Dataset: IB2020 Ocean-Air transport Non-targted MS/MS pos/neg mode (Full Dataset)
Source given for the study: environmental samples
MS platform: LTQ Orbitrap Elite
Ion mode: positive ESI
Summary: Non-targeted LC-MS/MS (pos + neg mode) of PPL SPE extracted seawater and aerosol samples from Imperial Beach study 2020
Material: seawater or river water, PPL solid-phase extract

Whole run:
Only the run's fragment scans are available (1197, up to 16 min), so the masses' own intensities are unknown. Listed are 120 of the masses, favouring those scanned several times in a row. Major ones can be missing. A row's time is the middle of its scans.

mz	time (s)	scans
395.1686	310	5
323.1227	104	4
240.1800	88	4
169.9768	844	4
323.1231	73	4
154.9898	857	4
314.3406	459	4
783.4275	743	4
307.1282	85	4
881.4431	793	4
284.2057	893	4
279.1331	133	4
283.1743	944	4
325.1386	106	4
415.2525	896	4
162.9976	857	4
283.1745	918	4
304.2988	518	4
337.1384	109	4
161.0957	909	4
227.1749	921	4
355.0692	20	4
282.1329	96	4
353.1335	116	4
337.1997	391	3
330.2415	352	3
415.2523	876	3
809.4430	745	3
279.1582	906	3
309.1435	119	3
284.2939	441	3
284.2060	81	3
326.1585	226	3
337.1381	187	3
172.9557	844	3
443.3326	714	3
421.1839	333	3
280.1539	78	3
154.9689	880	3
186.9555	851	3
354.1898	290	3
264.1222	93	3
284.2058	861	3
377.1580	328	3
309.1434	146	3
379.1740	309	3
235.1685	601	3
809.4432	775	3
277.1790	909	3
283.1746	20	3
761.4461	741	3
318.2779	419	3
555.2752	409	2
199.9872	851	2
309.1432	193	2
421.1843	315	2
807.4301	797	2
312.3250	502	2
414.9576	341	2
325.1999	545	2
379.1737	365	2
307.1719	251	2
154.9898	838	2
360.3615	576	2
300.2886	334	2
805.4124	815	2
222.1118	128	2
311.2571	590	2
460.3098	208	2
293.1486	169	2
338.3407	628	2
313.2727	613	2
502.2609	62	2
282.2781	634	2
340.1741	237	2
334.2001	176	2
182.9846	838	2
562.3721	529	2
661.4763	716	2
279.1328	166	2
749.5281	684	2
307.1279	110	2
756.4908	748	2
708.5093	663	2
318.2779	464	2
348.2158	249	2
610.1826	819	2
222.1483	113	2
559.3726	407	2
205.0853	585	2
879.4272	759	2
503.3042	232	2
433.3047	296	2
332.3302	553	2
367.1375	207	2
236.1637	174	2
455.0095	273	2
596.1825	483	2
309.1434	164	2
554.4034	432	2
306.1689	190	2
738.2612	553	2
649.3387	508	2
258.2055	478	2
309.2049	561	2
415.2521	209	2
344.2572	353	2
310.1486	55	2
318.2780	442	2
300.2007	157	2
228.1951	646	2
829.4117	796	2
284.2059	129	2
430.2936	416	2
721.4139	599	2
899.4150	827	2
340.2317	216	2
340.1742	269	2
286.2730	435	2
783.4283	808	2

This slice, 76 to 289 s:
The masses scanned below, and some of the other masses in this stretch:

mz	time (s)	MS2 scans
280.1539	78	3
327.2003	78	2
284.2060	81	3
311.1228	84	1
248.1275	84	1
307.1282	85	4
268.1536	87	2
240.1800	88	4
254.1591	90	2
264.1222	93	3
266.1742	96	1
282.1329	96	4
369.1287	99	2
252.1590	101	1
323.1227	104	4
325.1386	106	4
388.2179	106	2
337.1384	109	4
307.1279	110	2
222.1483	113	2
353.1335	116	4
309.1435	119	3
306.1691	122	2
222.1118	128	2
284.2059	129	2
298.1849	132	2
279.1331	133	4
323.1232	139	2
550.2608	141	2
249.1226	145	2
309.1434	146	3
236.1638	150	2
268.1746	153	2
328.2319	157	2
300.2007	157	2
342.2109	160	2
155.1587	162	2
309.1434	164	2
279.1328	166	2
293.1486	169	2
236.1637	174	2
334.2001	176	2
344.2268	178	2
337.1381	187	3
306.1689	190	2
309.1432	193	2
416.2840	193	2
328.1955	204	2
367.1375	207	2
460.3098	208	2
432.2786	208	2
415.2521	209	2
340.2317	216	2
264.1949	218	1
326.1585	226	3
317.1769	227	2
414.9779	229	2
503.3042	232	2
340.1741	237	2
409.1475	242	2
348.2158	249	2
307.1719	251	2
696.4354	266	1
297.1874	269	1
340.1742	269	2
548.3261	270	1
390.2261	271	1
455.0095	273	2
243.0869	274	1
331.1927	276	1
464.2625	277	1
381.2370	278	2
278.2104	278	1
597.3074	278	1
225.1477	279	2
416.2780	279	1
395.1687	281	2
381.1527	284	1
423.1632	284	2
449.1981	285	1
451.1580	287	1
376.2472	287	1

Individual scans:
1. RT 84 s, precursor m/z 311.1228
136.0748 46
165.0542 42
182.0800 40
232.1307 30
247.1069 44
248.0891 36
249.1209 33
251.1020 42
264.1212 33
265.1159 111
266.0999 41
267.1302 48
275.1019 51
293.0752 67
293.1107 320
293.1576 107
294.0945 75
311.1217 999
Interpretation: Tentatively NC(=O)CCC(NC(Cc1ccc(O)cc1)C(=O)O)C(=O)O or a related isomer (C14H18N2O6, [M+H]+).
Peak assignments: 136.0748 = C8H10NO+; 165.0542 = C9H9O3+; 182.0800 = C9H12NO3+; 248.0891 = C13H14NO4+; 249.1209 = C13H17N2O3+; 265.1159 = C13H17N2O4+; 266.0999 = C13H16NO5+; 293.1107 = C14H17N2O5+; 294.0945 = C14H16NO6+; 311.1217 = precursor
Candidates for C14H18N2O6 [M+H]+, with the chance of each: NC(=O)CCC(NC(Cc1ccc(O)cc1)C(=O)O)C(=O)O, p=0.37; Glutamyltyrosine, NC(CCC(=O)NC(Cc1ccc(O)cc1)C(=O)O)C(=O)O, p=0.03; something else, p=0.60

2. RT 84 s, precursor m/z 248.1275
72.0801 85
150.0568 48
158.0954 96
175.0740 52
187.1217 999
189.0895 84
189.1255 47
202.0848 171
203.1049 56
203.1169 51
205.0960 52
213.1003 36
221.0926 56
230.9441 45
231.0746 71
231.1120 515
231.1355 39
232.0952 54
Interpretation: Ion formula C14H18NO3+; adduct and structure open. This scan alone may not settle the call.

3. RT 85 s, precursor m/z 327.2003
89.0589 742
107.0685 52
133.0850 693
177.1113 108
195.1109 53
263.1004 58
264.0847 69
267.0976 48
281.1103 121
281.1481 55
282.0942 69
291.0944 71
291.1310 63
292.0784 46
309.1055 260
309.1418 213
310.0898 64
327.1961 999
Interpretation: Best structure, with high confidence: heptaethylene glycol, OCCOCCOCCOCCOCCOCCOCCO (C14H30O8, [M+H]+). Likely class: Organooxygen compounds. This scan alone may not settle the call.
Peak assignments: 89.0589 = C4H9O2+; 107.0685 = C4H11O3+; 133.0850 = C6H13O3+; 177.1113 = C8H17O4+; 327.1961 = precursor
Candidates for C14H30O8 [M+H]+, with the chance of each: heptaethylene glycol, OCCOCCOCCOCCOCCOCCOCCO, p=0.92; something else, p=0.08

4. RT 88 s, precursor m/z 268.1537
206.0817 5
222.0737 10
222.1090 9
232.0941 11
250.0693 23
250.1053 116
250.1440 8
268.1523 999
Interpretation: Best ion formula, uncertain: C14H22NO4+. This spectrum alone may not be enough to confirm it.

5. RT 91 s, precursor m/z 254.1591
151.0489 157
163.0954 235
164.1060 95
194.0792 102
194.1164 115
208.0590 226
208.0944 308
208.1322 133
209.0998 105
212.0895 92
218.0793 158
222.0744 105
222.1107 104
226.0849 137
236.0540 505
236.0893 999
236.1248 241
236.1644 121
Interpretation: Ion formula C10H24NO6+; adduct and structure open. This scan alone may not settle the call.

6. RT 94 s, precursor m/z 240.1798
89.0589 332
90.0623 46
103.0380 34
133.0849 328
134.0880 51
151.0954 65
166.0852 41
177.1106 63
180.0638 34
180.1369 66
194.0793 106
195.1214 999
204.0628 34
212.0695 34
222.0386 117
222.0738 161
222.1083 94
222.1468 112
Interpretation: Likely formula C10H22O5 ([M+NH4]+, ion C10H26NO5+). Likely class: Organooxygen compounds. This scan alone may not settle the call.
Peak assignments: 89.0589 = C4H9O2+; 151.0954 = C6H15O4+; 177.1106 = C8H17O4+; 195.1214 = C8H19O5+
Candidates for C10H22O5 [M+NH4]+, with the chance of each: 3,6,9,12-Tetraoxatetradecan-1-ol, CCOCCOCCOCCOCCO, p=0.35; something else, p=0.65

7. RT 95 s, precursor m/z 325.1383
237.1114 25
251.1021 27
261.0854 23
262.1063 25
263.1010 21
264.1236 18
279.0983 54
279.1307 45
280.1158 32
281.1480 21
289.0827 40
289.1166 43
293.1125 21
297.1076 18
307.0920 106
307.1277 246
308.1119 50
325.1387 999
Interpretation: Likely formula C15H20N2O6 ([M+H]+, ion C15H21N2O6+).

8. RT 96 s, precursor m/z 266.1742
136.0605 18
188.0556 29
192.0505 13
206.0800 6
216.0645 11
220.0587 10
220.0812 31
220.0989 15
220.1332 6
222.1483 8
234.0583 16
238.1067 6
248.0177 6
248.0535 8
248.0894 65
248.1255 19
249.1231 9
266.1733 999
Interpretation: Best ion formula, uncertain: C15H24NO3+. This scan alone may not settle the call.

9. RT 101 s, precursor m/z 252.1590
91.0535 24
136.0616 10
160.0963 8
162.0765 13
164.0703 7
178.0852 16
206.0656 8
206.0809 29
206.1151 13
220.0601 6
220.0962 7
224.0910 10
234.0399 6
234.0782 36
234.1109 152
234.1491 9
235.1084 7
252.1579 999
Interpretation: Low-mass fragments fit 91.0535 C7H7+. Possible markers: 91.0535 (benzyl or tropylium).

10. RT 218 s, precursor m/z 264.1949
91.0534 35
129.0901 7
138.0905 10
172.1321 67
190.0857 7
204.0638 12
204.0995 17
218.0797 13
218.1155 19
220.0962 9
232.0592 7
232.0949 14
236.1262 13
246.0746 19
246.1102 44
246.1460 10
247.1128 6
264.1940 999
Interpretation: Best ion formula, uncertain: C16H26NO2+.

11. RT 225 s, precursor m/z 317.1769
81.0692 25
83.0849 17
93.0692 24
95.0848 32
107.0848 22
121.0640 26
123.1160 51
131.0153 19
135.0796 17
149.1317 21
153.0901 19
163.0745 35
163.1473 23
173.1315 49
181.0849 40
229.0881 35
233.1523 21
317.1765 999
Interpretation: Best ion formula, uncertain: C16H29O4S+. Another ion of the same compound would help confirm this.
Peak assignments: 81.0692 = C6H9+; 83.0849 = C6H11+; 93.0692 = C7H9+; 95.0848 = C7H11+; 107.0848 = C8H11+; 121.0640 = C8H9O+; 123.1160 = C9H15+; 131.0153 = C5H7O2S+; 135.0796 = C9H11O+; 149.1317 = C11H17+; 153.0901 = C9H13O2+; 163.0745 = C10H11O2+; 163.1473 = C12H19+; 173.1315 = C13H17+; 181.0849 = C10H13O3+; 229.0881 = C11H17O3S+; 233.1523 = C15H21O2+; 317.1765 = precursor

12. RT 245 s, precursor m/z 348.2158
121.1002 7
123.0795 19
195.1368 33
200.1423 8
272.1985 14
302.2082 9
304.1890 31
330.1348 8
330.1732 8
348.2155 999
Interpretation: Ion formula C20H30NO4+; adduct and structure open.
Peak assignments: 121.1002 = C9H13+; 123.0795 = C8H11O+; 195.1368 = C12H19O2+; 200.1423 = C14H18N+; 272.1985 = C18H26NO+; 304.1890 = C18H26NO3+; 348.2155 = precursor

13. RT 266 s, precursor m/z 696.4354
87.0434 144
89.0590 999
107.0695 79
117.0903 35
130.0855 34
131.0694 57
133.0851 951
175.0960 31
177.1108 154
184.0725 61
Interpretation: Likely HO-PEG15-OH, OCCOCCOCCOCCOCCOCCOCCOCCOCCOCCOCCOCCOCCOCCOCCO (C30H62O16, [M+NH4]+). Likely class: Organooxygen compounds.
Peak assignments: 87.0434 = C4H7O2+; 89.0590 = C4H9O2+; 107.0695 = C4H11O3+; 131.0694 = C6H11O3+; 133.0851 = C6H13O3+; 177.1108 = C8H17O4+
Candidates for C30H62O16 [M+NH4]+, with the chance of each: HO-PEG15-OH, OCCOCCOCCOCCOCCOCCOCCOCCOCCOCCOCCOCCOCCOCCOCCO, p=0.89; something else, p=0.11

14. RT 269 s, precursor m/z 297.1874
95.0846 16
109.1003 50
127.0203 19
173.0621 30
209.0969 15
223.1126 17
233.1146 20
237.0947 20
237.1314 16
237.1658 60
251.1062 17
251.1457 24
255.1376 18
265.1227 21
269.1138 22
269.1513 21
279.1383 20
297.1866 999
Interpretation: Losses from the precursor: C2H6O to 251.1457, C2H4O2 to 237.1658. Low-mass fragments fit 109.1003 C8H13+, 95.0846 C7H11+. Ranked ion formulas (unconfirmed): C17H29O2S+ 0.11.

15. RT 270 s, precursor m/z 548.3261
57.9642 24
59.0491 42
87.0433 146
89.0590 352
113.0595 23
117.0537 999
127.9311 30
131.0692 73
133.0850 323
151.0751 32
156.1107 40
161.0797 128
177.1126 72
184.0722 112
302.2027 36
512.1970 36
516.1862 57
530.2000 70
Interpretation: Likely COC(=O)COCCOCCOCCOCCOCCOCCOCCOCCOCCOCCO (C23H46O13, [M+NH4]+). Likely class: Carboxylic acids and derivatives.
Peak assignments: 59.0491 = C3H7O+; 87.0433 = C4H7O2+; 89.0590 = C4H9O2+; 117.0537 = C5H9O3+; 131.0692 = C6H11O3+; 133.0850 = C6H13O3+; 161.0797 = C7H13O4+
Candidates for C23H46O13 [M+NH4]+, with the chance of each: COC(=O)COCCOCCOCCOCCOCCOCCOCCOCCOCCOCCO, p=0.71; O=C(O)CCOCCOCCOCCOCCOCCOCCOCCOCCOCCOCCO, p=0.04; something else, p=0.25

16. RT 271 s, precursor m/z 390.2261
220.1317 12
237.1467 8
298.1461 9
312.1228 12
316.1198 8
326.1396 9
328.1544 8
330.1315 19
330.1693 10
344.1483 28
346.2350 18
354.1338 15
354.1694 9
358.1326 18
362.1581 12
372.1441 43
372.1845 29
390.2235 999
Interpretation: Probably not a sample metabolite as such: calcium adduct ion, CaC16H36N3O5+.

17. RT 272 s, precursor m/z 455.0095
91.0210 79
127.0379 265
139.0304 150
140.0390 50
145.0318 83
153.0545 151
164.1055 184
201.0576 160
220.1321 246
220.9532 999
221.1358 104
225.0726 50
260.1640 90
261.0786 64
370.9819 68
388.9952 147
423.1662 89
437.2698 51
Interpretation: Low-mass fragments fit 164.1055 C10H14NO+, 127.0379 C6H7O3+.

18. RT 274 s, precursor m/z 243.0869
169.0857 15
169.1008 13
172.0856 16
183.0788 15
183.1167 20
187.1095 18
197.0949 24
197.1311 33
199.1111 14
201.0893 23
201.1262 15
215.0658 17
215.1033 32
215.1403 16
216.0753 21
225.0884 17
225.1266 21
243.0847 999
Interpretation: Ion formula C12H11N4O2+; adduct and structure open. This scan alone may not settle the call.

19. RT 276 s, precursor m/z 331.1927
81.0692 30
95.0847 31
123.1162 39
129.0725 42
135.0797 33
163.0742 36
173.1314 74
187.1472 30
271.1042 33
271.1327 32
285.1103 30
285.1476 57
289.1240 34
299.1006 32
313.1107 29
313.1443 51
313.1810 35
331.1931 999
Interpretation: Losses from the precursor: H2O to 313.1810. Low-mass fragments fit 173.1314 C13H17+, 123.1162 C9H15+, 95.0847 C7H11+, 81.0692 C6H9+.

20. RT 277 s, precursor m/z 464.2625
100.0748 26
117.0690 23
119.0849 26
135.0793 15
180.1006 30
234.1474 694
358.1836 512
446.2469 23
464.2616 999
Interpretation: Best ion formula, uncertain: C25H38NO7+.
Peak assignments: 180.1006 = C10H14NO2+; 234.1474 = C14H20NO2+; 358.1836 = C17H28NO7+; 464.2616 = precursor

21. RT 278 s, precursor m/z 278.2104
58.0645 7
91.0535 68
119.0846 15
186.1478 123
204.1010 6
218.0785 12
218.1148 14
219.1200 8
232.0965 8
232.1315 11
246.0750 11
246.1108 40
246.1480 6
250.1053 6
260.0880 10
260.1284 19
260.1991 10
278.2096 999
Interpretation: Ion formula C17H28NO2+; adduct and structure open.
Peak assignments: 58.0645 = C3H8N+; 91.0535 = C7H7+; 119.0846 = C9H11+; 186.1478 = C10H20NO2+; 260.1991 = C17H26NO+; 278.2096 = precursor
Candidates, with the chance of each: C[N+](C)(CCCCCCCC(=O)O)Cc1ccccc1 as [M]+ (in silico), p=0.11; 10-(benzylamino)decanoic acid, O=C(O)CCCCCCCCCNCc1ccccc1 as [M+H]+, p=0.05; something else, p=0.84

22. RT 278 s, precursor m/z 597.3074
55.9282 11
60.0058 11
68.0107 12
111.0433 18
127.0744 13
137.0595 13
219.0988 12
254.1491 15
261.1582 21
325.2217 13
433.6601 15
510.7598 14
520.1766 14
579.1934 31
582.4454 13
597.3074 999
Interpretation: Ion formula C25H50NaO14+; adduct and structure open. Another ion of the same compound would help confirm this.

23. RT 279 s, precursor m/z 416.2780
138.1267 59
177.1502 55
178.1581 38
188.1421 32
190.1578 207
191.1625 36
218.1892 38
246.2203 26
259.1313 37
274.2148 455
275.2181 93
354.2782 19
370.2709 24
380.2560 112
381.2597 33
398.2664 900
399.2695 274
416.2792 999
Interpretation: Losses from the precursor: H2O to 398.2664, 2 H2O to 380.2560. Low-mass fragments fit 138.1267 C9H16N+.

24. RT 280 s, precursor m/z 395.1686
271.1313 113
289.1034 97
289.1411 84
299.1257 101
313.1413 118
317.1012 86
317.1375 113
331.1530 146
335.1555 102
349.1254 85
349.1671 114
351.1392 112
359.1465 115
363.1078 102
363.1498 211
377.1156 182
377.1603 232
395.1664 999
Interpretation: Likely formula C20H26O8 ([M+H]+, ion C20H27O8+).

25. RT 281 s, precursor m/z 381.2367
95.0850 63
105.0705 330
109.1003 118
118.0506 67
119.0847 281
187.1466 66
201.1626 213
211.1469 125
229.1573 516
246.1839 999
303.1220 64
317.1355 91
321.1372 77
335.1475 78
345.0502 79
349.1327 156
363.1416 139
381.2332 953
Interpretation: Low-mass fragments fit 119.0847 C9H11+, 109.1003 C8H13+, 95.0850 C7H11+.

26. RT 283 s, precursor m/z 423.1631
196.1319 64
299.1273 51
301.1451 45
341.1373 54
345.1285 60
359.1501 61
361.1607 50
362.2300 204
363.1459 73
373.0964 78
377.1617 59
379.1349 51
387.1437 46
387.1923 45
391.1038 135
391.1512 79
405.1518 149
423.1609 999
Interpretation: Best ion formula, uncertain: C21H27O9+.

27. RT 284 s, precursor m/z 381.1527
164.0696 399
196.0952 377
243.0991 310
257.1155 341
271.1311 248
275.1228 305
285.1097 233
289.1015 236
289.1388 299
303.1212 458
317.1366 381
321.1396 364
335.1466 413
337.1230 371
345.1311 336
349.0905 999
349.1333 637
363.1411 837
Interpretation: Losses from the precursor: H2O to 363.1411, 2 H2O to 345.1311, CH2O2 to 335.1466, CH2O2 + H2O to 317.1366.

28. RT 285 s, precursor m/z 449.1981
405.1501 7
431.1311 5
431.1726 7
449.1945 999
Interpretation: Ion formula C18H34NaO11+; adduct and structure open. Another ion of the same compound would help confirm this.

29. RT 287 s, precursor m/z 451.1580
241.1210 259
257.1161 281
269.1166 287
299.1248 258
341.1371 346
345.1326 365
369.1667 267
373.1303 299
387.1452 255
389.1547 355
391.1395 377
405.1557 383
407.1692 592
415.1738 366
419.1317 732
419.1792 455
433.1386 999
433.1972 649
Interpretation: No annotation.

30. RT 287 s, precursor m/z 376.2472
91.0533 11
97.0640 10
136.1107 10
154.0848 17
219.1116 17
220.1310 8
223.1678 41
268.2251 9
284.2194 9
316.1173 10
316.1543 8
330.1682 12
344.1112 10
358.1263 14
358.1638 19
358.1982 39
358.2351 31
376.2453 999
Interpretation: Ion formula C22H34NO4+; adduct and structure open.
Peak assignments: 91.0533 = C7H7+; 97.0640 = C6H9O+; 136.1107 = C9H14N+; 154.0848 = C8H12NO2+; 220.1310 = C13H18NO2+; 223.1678 = C14H23O2+; 268.2251 = C16H30NO2+; 284.2194 = C16H30NO3+; 358.2351 = C22H32NO3+; 376.2453 = precursor
Candidates for C22H33NO4 [M+H]+, with the chance of each: Neotuberostemonine, CCC1C2CCCCN3C(C4CC(C)C(=O)O4)CC(C4C(C)C(=O)OC14)C23, p=0.10; something else, p=0.90

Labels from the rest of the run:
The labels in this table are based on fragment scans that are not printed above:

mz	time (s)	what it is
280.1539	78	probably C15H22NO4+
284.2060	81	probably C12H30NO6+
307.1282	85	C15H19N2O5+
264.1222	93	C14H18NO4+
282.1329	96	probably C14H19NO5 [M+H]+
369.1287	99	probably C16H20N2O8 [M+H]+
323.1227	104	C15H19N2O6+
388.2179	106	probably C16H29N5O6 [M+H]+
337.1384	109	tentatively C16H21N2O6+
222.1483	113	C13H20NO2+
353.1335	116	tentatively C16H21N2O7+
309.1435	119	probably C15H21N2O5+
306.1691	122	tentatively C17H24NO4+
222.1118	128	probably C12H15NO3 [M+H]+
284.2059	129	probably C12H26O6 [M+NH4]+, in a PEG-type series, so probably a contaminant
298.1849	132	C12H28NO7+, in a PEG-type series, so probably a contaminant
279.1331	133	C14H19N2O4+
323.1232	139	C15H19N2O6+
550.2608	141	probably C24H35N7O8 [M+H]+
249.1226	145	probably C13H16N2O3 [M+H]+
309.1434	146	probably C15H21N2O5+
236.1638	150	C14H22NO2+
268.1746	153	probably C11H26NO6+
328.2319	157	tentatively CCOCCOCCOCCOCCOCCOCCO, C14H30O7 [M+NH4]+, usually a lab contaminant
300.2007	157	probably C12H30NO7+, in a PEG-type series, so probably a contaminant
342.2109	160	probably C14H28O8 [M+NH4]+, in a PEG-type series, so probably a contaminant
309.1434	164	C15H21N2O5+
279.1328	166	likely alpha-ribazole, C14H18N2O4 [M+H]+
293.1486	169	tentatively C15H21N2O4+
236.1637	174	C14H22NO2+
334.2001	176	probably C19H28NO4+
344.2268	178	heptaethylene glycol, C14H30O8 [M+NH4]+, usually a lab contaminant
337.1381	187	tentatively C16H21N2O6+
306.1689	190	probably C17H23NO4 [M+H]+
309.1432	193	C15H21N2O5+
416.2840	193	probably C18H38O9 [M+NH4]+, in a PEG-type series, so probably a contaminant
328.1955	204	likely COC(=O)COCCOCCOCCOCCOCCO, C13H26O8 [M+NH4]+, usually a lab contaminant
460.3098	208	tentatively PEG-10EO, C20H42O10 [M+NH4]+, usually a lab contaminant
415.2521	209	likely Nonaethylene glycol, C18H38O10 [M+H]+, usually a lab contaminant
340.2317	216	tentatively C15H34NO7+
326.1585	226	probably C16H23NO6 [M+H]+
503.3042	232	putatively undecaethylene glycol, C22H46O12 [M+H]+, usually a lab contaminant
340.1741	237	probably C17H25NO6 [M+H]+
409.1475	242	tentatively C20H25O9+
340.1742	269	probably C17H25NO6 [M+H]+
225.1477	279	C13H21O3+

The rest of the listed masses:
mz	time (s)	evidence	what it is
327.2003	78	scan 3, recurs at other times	likely heptaethylene glycol, C14H30O8 [M+H]+, usually a lab contaminant (perhaps background, or a peak's tail)
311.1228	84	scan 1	tentatively NC(=O)CCC(NC(Cc1ccc(O)cc1)C(=O)O)C(=O)O or an isomer, C14H18N2O6 [M+H]+
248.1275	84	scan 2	probably C14H18NO3+
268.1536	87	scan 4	tentatively C14H22NO4+
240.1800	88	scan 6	probably C10H22O5 [M+NH4]+
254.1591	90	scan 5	probably C10H24NO6+
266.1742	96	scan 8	tentatively C15H24NO3+
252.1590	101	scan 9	unknown
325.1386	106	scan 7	probably C15H20N2O6 [M+H]+
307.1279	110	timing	probably [M+H-H2O]+ of the molecule that gives 325.1386 (C15H20N2O6)
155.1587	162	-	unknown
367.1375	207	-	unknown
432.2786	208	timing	probably [M+NH4]+ of the molecule that gives 415.2521 (likely Nonaethylene glycol), usually a lab contaminant
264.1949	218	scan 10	tentatively C16H26NO2+
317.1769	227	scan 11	tentatively C16H29O4S+
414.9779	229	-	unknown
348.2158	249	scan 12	C20H30NO4+
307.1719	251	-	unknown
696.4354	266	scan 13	likely HO-PEG15-OH, C30H62O16 [M+NH4]+, usually a lab contaminant
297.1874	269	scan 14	unknown
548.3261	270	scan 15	likely COC(=O)COCCOCCOCCOCCOCCOCCOCCOCCOCCOCCO, C23H46O13 [M+NH4]+, usually a lab contaminant
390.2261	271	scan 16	probably a calcium adduct ion
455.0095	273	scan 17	unknown
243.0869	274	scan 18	probably C12H11N4O2+
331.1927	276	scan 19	unknown
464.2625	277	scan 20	tentatively C25H38NO7+
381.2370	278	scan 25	unknown
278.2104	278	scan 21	C17H28NO2+
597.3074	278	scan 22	probably C25H50NaO14+
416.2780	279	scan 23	unknown
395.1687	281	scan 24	probably C20H26O8 [M+H]+
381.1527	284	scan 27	unknown
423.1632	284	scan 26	tentatively C21H27O9+
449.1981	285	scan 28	probably C18H34NaO11+
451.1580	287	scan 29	unknown
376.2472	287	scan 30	C22H34NO4+

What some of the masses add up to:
- At 106 s, 2 masses probably come from one molecule, C15H20N2O6: 325.1386 [M+H]+ and 307.1279 [M+H-H2O]+.
- At 209 s, 2 masses probably come from one molecule, likely Nonaethylene glycol (C18H38O10), usually a lab contaminant: 415.2521 [M+H]+ and 432.2786 [M+NH4]+.